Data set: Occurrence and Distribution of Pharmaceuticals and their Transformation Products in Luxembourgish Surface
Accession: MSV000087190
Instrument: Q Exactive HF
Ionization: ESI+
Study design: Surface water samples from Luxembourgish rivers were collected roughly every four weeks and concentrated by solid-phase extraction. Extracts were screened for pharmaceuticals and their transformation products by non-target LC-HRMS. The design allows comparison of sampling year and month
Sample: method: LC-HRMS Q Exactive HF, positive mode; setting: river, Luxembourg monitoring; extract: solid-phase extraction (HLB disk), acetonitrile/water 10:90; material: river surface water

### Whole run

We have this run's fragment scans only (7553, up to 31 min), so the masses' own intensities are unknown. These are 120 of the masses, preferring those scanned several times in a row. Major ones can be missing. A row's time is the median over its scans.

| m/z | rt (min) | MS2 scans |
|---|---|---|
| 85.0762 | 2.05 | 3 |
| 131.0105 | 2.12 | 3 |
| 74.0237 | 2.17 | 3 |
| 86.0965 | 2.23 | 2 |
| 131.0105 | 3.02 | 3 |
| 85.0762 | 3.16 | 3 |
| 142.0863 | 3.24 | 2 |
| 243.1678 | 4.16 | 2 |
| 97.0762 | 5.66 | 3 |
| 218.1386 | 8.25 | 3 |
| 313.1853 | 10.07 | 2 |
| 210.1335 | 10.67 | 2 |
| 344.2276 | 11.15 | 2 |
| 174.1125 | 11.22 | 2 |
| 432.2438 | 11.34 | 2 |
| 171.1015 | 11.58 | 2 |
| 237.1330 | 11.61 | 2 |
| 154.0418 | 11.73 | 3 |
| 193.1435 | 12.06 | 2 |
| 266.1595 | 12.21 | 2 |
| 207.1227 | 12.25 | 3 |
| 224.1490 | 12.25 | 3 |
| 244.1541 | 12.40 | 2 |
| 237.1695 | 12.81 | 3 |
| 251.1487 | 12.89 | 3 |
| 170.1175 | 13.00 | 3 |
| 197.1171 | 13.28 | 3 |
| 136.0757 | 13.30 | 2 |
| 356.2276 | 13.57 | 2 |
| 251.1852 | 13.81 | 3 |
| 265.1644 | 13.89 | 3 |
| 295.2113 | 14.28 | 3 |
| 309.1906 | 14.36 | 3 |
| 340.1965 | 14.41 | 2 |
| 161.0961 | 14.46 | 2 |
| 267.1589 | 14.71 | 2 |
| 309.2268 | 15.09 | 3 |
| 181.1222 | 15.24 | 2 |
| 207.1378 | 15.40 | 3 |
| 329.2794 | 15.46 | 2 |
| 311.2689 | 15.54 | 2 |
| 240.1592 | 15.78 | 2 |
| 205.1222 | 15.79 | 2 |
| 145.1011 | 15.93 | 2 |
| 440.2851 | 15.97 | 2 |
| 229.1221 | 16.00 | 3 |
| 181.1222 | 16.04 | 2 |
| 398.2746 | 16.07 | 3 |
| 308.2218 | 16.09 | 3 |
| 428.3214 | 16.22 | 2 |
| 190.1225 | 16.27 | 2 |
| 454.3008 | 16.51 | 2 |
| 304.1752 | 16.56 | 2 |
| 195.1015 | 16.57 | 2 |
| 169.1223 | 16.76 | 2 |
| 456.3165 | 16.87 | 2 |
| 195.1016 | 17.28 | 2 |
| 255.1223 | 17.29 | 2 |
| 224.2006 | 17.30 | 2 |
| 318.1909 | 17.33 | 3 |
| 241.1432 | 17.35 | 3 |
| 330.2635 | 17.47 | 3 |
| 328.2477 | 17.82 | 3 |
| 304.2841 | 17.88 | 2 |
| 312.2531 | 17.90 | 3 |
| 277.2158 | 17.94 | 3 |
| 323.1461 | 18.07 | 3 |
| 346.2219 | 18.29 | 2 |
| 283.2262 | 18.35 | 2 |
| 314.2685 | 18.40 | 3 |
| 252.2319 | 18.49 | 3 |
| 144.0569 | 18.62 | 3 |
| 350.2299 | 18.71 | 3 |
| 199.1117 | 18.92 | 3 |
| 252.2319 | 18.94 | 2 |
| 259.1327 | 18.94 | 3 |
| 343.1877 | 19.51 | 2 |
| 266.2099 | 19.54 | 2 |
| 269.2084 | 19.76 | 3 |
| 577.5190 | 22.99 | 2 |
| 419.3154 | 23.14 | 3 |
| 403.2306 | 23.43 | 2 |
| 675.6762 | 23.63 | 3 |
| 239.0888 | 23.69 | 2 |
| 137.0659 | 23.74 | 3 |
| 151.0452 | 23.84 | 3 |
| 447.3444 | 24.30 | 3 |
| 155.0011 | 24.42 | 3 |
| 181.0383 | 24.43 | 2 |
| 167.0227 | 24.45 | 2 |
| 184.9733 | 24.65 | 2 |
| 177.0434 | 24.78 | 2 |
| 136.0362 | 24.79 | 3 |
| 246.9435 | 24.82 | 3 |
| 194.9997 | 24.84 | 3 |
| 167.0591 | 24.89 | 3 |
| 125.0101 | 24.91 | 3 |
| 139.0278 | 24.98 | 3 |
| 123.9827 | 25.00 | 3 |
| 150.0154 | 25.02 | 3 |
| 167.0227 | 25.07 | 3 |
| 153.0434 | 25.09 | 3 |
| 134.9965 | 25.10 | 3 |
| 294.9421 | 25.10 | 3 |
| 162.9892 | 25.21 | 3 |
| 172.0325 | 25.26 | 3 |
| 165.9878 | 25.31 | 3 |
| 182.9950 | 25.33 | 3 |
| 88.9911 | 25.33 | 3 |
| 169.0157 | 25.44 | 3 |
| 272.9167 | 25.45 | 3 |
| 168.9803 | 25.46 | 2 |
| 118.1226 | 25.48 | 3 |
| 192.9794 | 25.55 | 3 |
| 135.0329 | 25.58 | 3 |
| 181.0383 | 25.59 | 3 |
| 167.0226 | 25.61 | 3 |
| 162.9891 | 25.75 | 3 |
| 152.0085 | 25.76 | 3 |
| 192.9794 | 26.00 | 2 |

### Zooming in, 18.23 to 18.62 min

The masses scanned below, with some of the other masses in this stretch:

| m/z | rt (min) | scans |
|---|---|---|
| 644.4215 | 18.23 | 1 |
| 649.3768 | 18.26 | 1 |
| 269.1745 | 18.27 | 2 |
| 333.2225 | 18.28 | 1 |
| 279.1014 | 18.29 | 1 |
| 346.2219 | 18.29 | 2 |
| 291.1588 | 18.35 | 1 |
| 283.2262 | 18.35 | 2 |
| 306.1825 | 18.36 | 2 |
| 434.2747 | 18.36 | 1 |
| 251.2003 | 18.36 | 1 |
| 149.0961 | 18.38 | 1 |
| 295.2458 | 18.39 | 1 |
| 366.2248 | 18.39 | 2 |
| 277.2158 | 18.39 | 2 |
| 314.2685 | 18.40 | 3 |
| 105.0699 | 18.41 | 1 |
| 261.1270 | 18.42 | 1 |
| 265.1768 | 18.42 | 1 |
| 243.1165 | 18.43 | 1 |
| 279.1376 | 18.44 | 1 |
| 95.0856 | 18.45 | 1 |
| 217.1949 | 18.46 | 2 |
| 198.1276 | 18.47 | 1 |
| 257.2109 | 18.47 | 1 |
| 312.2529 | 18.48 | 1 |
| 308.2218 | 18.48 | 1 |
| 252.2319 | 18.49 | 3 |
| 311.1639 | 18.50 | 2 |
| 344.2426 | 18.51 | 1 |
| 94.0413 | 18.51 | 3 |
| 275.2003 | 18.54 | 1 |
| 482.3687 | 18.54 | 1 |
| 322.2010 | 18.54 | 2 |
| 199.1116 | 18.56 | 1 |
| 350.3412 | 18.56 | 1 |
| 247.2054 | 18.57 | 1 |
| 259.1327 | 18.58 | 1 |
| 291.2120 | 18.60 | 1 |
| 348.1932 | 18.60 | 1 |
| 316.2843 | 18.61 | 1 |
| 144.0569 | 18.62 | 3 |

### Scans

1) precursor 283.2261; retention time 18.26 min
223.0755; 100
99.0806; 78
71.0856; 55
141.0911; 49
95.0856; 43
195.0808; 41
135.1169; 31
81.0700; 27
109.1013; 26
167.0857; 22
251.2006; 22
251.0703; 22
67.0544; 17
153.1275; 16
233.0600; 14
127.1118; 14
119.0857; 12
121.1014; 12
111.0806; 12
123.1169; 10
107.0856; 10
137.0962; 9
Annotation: Mass differences fit CH4O to 251.2006. Small ions: 135.1169 C10H15+, 123.1169 C9H15+, 121.1014 C9H13+, 111.0806 C7H11O+, 109.1013 C8H13+, 107.0856 C8H11+, 99.0806 C6H11O+, 95.0856 C7H11+, 81.0700 C6H9+, 71.0856 C5H11+, 67.0544 C5H7+. Formula: undetermined. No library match.

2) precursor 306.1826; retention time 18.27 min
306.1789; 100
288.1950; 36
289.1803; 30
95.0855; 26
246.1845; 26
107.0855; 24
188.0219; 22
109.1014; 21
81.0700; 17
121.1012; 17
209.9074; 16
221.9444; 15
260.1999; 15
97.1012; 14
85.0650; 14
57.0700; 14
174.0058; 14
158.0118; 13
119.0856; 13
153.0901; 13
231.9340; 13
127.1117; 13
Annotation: Best ion formula, uncertain: C16H29KNO2+. This ion alone may not settle the call. (p = 0.90).
Annotated peaks:
- 127.1117 = C8H15O+
- 121.1012 = C9H13+
- 119.0856 = C9H11+
- 109.1014 = C8H13+
- 107.0855 = C8H11+
- 97.1012 = C7H13+
- 95.0855 = C7H11+
- 85.0650 = C5H9O+
- 81.0700 = C6H9+
- 57.0700 = C4H9+

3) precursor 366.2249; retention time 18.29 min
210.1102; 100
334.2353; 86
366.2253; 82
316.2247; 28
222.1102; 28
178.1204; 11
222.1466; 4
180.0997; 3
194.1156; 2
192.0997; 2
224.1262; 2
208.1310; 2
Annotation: Best ion formula, uncertain: C18H33NNaO5+. (p = 0.71).
Annotated peaks:
- 366.2253 = C18H33NNaO5+ (precursor)
- 222.1466 = C11H21NNaO2+
- 222.1102 = C10H17NNaO3+
- 210.1102 = C9H17NNaO3+
- 178.1204 = C9H17NNaO+

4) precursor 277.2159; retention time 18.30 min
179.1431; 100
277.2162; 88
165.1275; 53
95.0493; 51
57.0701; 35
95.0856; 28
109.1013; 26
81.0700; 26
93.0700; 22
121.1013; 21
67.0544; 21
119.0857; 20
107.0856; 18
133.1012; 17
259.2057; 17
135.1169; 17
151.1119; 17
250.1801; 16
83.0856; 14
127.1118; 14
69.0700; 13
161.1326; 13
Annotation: The ion is C18H29O2+. (p = 1.00).
Annotated peaks:
- 277.2162 = C18H29O2+ (precursor)
- 259.2057 = C18H27O+ (H2O lost)
- 179.1431 = C12H19O+ (C6H10O lost)
- 165.1275 = C11H17O+
- 161.1326 = C12H17+
- 151.1119 = C10H15O+
- 135.1169 = C10H15+
- 133.1012 = C10H13+
- 127.1118 = C8H15O+
- 121.1013 = C9H13+
- 119.0857 = C9H11+
- 109.1013 = C8H13+
- 107.0856 = C8H11+
- 95.0856 = C7H11+
- 95.0493 = C6H7O+
- 93.0700 = C7H9+
- 83.0856 = C6H11+
- 81.0700 = C6H9+
- 69.0700 = C5H9+
- 67.0544 = C5H7+
- 57.0701 = C4H9+

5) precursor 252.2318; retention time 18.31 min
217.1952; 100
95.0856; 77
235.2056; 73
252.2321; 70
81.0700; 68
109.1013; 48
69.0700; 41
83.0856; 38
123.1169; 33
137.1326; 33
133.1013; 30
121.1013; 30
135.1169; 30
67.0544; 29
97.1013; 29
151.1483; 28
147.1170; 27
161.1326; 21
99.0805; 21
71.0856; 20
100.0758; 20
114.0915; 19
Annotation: Likely formula C16H29NO ([M+H]+, ion C16H30NO+). (p = 0.80).
Annotated peaks:
- 252.2321 = C16H30NO+ (precursor)
- 235.2056 = C16H27O+ (NH3 lost)
- 217.1952 = C16H25+ (H2O + NH3 lost)
- 151.1483 = C11H19+
- 137.1326 = C10H17+
- 135.1169 = C10H15+
- 133.1013 = C10H13+
- 123.1169 = C9H15+
- 121.1013 = C9H13+
- 114.0915 = C6H12NO+
- 109.1013 = C8H13+
- 100.0758 = C5H10NO+
- 99.0805 = C6H11O+
- 97.1013 = C7H13+
- 95.0856 = C7H11+
- 83.0856 = C6H11+
- 81.0700 = C6H9+
- 71.0856 = C5H11+
- 69.0700 = C5H9+
- 67.0544 = C5H7+

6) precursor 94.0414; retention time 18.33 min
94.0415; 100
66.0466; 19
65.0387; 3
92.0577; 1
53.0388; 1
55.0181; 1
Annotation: Mass differences fit CO to 66.0466. Small ions: 65.0387 C5H5+, 53.0388 C4H5+. Formula: undetermined. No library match.

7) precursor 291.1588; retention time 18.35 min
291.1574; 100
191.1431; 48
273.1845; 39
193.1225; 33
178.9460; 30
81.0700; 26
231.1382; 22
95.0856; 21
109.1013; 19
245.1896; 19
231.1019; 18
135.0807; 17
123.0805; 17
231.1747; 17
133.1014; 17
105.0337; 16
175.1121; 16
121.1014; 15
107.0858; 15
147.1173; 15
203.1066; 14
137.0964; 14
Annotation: The ion is C17H23O4+. This scan alone may not settle the call. (p = 0.96).
Annotated peaks:
- 291.1574 = C17H23O4+ (precursor)
- 231.1382 = C15H19O2+ (C2H4O2 lost)
- 231.1019 = C14H15O3+ (C3H8O lost)
- 203.1066 = C13H15O2+ (C4H8O2 lost)
- 193.1225 = C12H17O2+ (C5H6O2 lost)
- 191.1431 = C13H19O+
- 175.1121 = C12H15O+
- 147.1173 = C11H15+
- 137.0964 = C9H13O+
- 135.0807 = C9H11O+
- 133.1014 = C10H13+
- 123.0805 = C8H11O+
- 121.1014 = C9H13+
- 109.1013 = C8H13+
- 107.0858 = C8H11+
- 105.0337 = C7H5O+
- 95.0856 = C7H11+
- 81.0700 = C6H9+

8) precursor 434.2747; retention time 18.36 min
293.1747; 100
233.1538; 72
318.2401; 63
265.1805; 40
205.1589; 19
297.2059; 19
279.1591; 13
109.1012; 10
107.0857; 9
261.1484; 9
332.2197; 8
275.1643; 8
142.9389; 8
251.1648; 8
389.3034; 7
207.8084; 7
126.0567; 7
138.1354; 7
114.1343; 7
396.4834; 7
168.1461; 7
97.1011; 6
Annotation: Small ions: 109.1012 C8H13+, 107.0857 C8H11+, 97.1011 C7H13+. Formula: undetermined. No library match.

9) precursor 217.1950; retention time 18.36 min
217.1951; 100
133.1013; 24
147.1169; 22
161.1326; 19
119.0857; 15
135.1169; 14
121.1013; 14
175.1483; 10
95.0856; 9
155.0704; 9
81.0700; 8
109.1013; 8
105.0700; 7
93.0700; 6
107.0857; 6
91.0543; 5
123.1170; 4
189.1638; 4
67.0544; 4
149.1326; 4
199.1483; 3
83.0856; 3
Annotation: The ion is C16H25+. (p = 1.00).
Annotated peaks:
- 217.1951 = C16H25+ (precursor)
- 189.1638 = C14H21+ (C2H4 lost)
- 175.1483 = C13H19+ (C3H6 lost)
- 161.1326 = C12H17+ (C4H8 lost)
- 149.1326 = C11H17+ (C5H8 lost)
- 147.1169 = C11H15+ (C5H10 lost)
- 135.1169 = C10H15+ (C6H10 lost)
- 133.1013 = C10H13+ (C6H12 lost)
- 123.1170 = C9H15+ (C7H10 lost)
- 121.1013 = C9H13+ (C7H12 lost)
- 119.0857 = C9H11+ (C7H14 lost)
- 109.1013 = C8H13+
- 107.0857 = C8H11+
- 105.0700 = C8H9+
- 95.0856 = C7H11+
- 93.0700 = C7H9+
- 91.0543 = C7H7+
- 83.0856 = C6H11+
- 81.0700 = C6H9+
- 67.0544 = C5H7+

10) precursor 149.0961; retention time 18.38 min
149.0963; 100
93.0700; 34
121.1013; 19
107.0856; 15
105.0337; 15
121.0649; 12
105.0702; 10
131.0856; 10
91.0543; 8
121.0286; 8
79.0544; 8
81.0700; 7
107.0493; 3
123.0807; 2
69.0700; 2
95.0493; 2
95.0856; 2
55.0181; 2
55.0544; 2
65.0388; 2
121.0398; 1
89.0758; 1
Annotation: The ion is C10H13O+. (p = 1.00).
Annotated peaks:
- 149.0963 = C10H13O+ (precursor)
- 131.0856 = C10H11+ (H2O lost)
- 123.0807 = C8H11O+ (C2H2 lost)
- 121.1013 = C9H13+ (CO lost)
- 121.0649 = C8H9O+ (C2H4 lost)
- 107.0856 = C8H11+ (C2H2O lost)
- 107.0493 = C7H7O+ (C3H6 lost)
- 105.0702 = C8H9+ (C2H4O lost)
- 105.0337 = C7H5O+ (C3H8 lost)
- 95.0856 = C7H11+ (C3H2O lost)
- 95.0493 = C6H7O+ (C4H6 lost)
- 93.0700 = C7H9+ (C3H4O lost)
- 91.0543 = C7H7+ (C3H6O lost)
- 81.0700 = C6H9+ (C4H4O lost)
- 79.0544 = C6H7+ (C4H6O lost)
- 69.0700 = C5H9+ (C5H4O lost)
- 65.0388 = C5H5+ (C5H8O lost)
- 55.0544 = C4H7+ (C6H6O lost)
- 55.0181 = C3H3O+ (C7H10 lost)

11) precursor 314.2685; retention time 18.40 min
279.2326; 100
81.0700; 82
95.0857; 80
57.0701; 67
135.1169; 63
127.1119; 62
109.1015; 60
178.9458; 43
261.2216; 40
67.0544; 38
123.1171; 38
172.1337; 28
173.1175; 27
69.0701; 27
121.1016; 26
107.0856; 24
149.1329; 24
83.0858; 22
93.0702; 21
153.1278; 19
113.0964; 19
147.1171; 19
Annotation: The ion is C18H36NO3+. (p = 1.00).
Annotated peaks:
- 279.2326 = C18H31O2+ (H2O + NH3 lost)
- 261.2216 = C18H29O+ (2 H2O + NH3 lost)
- 173.1175 = C9H17O3+
- 172.1337 = C9H18NO2+
- 153.1278 = C10H17O+
- 149.1329 = C11H17+
- 147.1171 = C11H15+
- 135.1169 = C10H15+
- 127.1119 = C8H15O+
- 123.1171 = C9H15+
- 121.1016 = C9H13+
- 113.0964 = C7H13O+
- 109.1015 = C8H13+
- 107.0856 = C8H11+
- 95.0857 = C7H11+
- 93.0702 = C7H9+
- 83.0858 = C6H11+
- 81.0700 = C6H9+
- 69.0701 = C5H9+
- 67.0544 = C5H7+
- 57.0701 = C4H9+

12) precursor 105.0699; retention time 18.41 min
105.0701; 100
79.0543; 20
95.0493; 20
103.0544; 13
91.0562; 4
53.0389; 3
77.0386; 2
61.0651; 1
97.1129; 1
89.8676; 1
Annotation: The ion is C8H9+.

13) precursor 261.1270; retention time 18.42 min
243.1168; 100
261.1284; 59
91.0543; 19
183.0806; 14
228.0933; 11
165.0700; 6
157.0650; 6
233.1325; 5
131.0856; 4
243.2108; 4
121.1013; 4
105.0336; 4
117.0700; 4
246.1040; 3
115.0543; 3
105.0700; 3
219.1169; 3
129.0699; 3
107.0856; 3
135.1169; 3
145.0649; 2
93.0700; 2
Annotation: The ion is C19H17O+. (p = 0.99).
Annotated peaks:
- 261.1284 = C19H17O+ (precursor)
- 243.1168 = C19H15+ (H2O lost)
- 233.1325 = C18H17+ (CO lost)
- 228.0933 = C18H12+•
- 183.0806 = C13H11O+ (C6H6 lost)
- 165.0700 = C13H9+ (C6H8O lost)
- 157.0650 = C11H9O+
- 131.0856 = C10H11+
- 91.0543 = C7H7+

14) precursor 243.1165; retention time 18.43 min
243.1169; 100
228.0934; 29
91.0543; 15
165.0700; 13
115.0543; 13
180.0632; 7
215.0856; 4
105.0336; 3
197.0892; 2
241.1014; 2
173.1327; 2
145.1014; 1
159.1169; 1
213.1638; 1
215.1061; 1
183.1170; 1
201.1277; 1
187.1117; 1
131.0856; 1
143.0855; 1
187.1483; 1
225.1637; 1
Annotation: The ion is C19H15+. (p = 1.00).
Candidates for C19H16O [M+H-H2O]+, with the chance of each:
- 1-naphthalen-1-yl-3-phenylprop-2-en-1-ol, OC(C=Cc1ccccc1)c1cccc2ccccc12 (8%)
- 3-naphthalen-2-yl-1-phenylprop-2-en-1-ol, OC(C=Cc1ccc2ccccc2c1)c1ccccc1 (6%)
- 1-naphthalen-2-yl-3-phenylprop-2-en-1-ol, OC(C=Cc1ccccc1)c1ccc2ccccc2c1 (5%)
- none of these (81%)
Annotated peaks:
- 243.1169 = C19H15+ (precursor)
- 228.0934 = C18H12+•
- 215.0856 = C17H11+ (C2H4 lost)
- 165.0700 = C13H9+ (C6H6 lost)
- 115.0543 = C9H7+
- 91.0543 = C7H7+

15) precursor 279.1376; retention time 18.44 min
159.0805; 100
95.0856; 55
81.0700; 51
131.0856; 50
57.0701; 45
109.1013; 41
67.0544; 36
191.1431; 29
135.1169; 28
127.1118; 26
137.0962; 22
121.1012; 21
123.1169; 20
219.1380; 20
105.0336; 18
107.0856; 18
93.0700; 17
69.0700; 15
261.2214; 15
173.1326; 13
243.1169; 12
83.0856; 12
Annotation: Best ion formula, uncertain: C19H19O2+. (p = 0.65).
Annotated peaks:
- 243.1169 = C19H15+ (2 H2O lost)
- 159.0805 = C11H11O+
- 137.0962 = C9H13O+
- 131.0856 = C10H11+
- 121.1012 = C9H13+
- 109.1013 = C8H13+
- 107.0856 = C8H11+
- 105.0336 = C7H5O+
- 95.0856 = C7H11+
- 93.0700 = C7H9+
- 83.0856 = C6H11+
- 81.0700 = C6H9+
- 69.0700 = C5H9+
- 67.0544 = C5H7+
- 57.0701 = C4H9+

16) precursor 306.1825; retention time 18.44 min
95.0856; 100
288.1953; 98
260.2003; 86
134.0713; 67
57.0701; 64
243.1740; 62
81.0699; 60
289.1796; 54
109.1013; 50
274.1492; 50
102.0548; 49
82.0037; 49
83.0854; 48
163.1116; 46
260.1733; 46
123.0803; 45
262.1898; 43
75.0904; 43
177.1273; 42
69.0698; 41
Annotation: Best ion formula, uncertain: C16H29KNO2+. This ion alone may not settle the call. (p = 0.86).
Annotated peaks:
- 177.1273 = C12H17O+
- 163.1116 = C11H15O+
- 123.0803 = C8H11O+
- 109.1013 = C8H13+
- 102.0548 = C4H8NO2+
- 95.0856 = C7H11+
- 83.0854 = C6H11+
- 81.0699 = C6H9+
- 69.0698 = C5H9+
- 57.0701 = C4H9+

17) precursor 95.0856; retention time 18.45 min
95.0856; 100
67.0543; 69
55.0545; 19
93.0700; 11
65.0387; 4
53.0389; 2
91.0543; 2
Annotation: The ion is C7H11+. (p = 1.00).
Annotated peaks:
- 95.0856 = C7H11+ (precursor)
- 67.0543 = C5H7+ (C2H4 lost)
- 65.0387 = C5H5+ (C2H6 lost)
- 55.0545 = C4H7+ (C3H4 lost)

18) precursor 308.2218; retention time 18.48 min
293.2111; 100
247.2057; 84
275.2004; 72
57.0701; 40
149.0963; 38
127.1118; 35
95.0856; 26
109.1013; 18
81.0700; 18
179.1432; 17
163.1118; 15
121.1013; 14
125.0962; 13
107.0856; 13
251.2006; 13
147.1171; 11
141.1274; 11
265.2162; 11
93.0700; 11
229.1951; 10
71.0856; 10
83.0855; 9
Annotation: Best formula C18H29NO3 as [M+H]+; not identified further.
Annotated peaks:
- 265.2162 = C17H29O2+ (HNCO lost)
- 251.2006 = C16H27O2+ (C2H3NO lost)
- 247.2057 = C17H27O+ (CH3NO2 lost)
- 229.1951 = C17H25+ (CH5NO3 lost)
- 179.1432 = C12H19O+
- 163.1118 = C11H15O+
- 149.0963 = C10H13O+
- 147.1171 = C11H15+
- 141.1274 = C9H17O+
- 127.1118 = C8H15O+
- 125.0962 = C8H13O+
- 121.1013 = C9H13+
- 109.1013 = C8H13+
- 107.0856 = C8H11+
- 95.0856 = C7H11+
- 93.0700 = C7H9+
- 83.0855 = C6H11+
- 81.0700 = C6H9+
- 71.0856 = C5H11+
- 57.0701 = C4H9+

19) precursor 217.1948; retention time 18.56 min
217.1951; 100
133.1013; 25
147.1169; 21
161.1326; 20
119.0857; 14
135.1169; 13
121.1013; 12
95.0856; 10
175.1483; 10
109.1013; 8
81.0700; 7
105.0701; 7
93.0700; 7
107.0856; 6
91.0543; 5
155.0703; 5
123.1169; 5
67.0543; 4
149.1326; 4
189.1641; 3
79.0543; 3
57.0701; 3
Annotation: The ion is C16H25+. (p = 1.00).
Annotated peaks:
- 217.1951 = C16H25+ (precursor)
- 189.1641 = C14H21+ (C2H4 lost)
- 175.1483 = C13H19+ (C3H6 lost)
- 161.1326 = C12H17+ (C4H8 lost)
- 149.1326 = C11H17+ (C5H8 lost)
- 147.1169 = C11H15+ (C5H10 lost)
- 135.1169 = C10H15+ (C6H10 lost)
- 133.1013 = C10H13+ (C6H12 lost)
- 123.1169 = C9H15+ (C7H10 lost)
- 121.1013 = C9H13+ (C7H12 lost)
- 119.0857 = C9H11+ (C7H14 lost)
- 109.1013 = C8H13+
- 107.0856 = C8H11+
- 105.0701 = C8H9+
- 95.0856 = C7H11+
- 93.0700 = C7H9+
- 91.0543 = C7H7+
- 81.0700 = C6H9+
- 79.0543 = C6H7+
- 67.0543 = C5H7+
- 57.0701 = C4H9+

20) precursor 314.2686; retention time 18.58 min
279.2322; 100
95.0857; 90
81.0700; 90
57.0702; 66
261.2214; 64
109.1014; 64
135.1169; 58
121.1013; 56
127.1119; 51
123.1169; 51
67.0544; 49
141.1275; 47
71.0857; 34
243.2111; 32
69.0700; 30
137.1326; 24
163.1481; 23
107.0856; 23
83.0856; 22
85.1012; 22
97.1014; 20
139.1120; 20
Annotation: The ion is C18H36NO3+. (p = 1.00).
Annotated peaks:
- 279.2322 = C18H31O2+ (H2O + NH3 lost)
- 261.2214 = C18H29O+ (2 H2O + NH3 lost)
- 243.2111 = C18H27+
- 163.1481 = C12H19+
- 141.1275 = C9H17O+
- 139.1120 = C9H15O+
- 137.1326 = C10H17+
- 135.1169 = C10H15+
- 127.1119 = C8H15O+
- 123.1169 = C9H15+
- 121.1013 = C9H13+
- 109.1014 = C8H13+
- 107.0856 = C8H11+
- 97.1014 = C7H13+
- 95.0857 = C7H11+
- 85.1012 = C6H13+
- 83.0856 = C6H11+
- 81.0700 = C6H9+
- 71.0857 = C5H11+
- 69.0700 = C5H9+
- 67.0544 = C5H7+
- 57.0702 = C4H9+

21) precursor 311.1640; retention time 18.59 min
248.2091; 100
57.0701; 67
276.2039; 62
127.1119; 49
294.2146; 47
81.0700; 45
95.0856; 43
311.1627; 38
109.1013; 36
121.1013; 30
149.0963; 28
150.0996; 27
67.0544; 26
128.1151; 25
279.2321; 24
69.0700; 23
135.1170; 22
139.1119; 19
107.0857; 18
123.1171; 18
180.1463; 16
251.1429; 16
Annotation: The ion is C20H23O3+. This scan alone may not settle the call. (p = 0.94).
Annotated peaks:
- 311.1627 = C20H23O3+ (precursor)
- 251.1429 = C18H19O+ (C2H4O2 lost)
- 149.0963 = C10H13O+
- 139.1119 = C9H15O+
- 135.1170 = C10H15+
- 127.1119 = C8H15O+
- 123.1171 = C9H15+
- 121.1013 = C9H13+
- 109.1013 = C8H13+
- 107.0857 = C8H11+
- 95.0856 = C7H11+
- 81.0700 = C6H9+
- 69.0700 = C5H9+
- 67.0544 = C5H7+
- 57.0701 = C4H9+

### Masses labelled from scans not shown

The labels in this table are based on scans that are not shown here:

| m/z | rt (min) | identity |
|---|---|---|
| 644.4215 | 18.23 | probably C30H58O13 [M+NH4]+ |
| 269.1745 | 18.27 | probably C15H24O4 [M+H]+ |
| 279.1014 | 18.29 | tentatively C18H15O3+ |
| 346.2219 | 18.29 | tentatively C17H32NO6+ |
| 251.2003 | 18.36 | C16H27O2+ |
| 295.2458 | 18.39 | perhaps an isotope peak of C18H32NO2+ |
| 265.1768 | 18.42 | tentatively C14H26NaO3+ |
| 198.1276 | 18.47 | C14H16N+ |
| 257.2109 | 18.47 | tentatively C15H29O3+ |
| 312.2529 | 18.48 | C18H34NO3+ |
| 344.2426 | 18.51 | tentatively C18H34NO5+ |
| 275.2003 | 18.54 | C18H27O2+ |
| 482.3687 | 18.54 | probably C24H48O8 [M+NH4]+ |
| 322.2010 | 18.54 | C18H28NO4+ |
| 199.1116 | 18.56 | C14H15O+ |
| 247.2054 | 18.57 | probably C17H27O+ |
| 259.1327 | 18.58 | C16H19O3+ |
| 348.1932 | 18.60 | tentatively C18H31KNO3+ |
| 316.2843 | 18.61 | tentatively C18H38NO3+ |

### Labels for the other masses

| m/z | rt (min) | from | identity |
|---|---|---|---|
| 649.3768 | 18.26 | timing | probably [M+Na]+ of the molecule that gives 644.4215 (C30H58O13) |
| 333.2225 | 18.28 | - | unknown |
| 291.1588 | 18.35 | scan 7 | probably C17H23O4+ |
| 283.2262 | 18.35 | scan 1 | unknown |
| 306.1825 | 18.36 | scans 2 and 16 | tentatively C16H29KNO2+ |
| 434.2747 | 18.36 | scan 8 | unknown |
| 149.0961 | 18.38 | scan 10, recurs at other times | C10H13O+ (perhaps background, or a peak's tail) |
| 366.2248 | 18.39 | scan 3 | tentatively C18H33NNaO5+ |
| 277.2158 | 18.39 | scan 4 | C18H29O2+ |
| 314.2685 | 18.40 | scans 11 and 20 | C18H36NO3+ |
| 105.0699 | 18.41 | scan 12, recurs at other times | probably C8H9+ (perhaps background, or a peak's tail) |
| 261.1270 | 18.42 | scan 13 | C19H17O+ |
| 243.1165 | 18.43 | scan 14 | C19H15+ |
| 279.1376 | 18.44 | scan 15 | tentatively C19H19O2+ |
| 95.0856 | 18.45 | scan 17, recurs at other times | C7H11+ (perhaps background, or a peak's tail) |
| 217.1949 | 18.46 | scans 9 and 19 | C16H25+ |
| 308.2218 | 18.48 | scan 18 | probably C18H29NO3 [M+H]+ |
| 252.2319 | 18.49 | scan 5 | probably C16H29NO [M+H]+ |
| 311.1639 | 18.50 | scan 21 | probably C20H23O3+ |
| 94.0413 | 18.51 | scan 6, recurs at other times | unknown (perhaps background, or a peak's tail) |
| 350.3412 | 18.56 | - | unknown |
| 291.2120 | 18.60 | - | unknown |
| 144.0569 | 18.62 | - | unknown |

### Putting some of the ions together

- At 18.23 min, 2 masses probably come from one molecule, C30H58O13: 644.4215 [M+NH4]+ and 649.3768 [M+Na]+.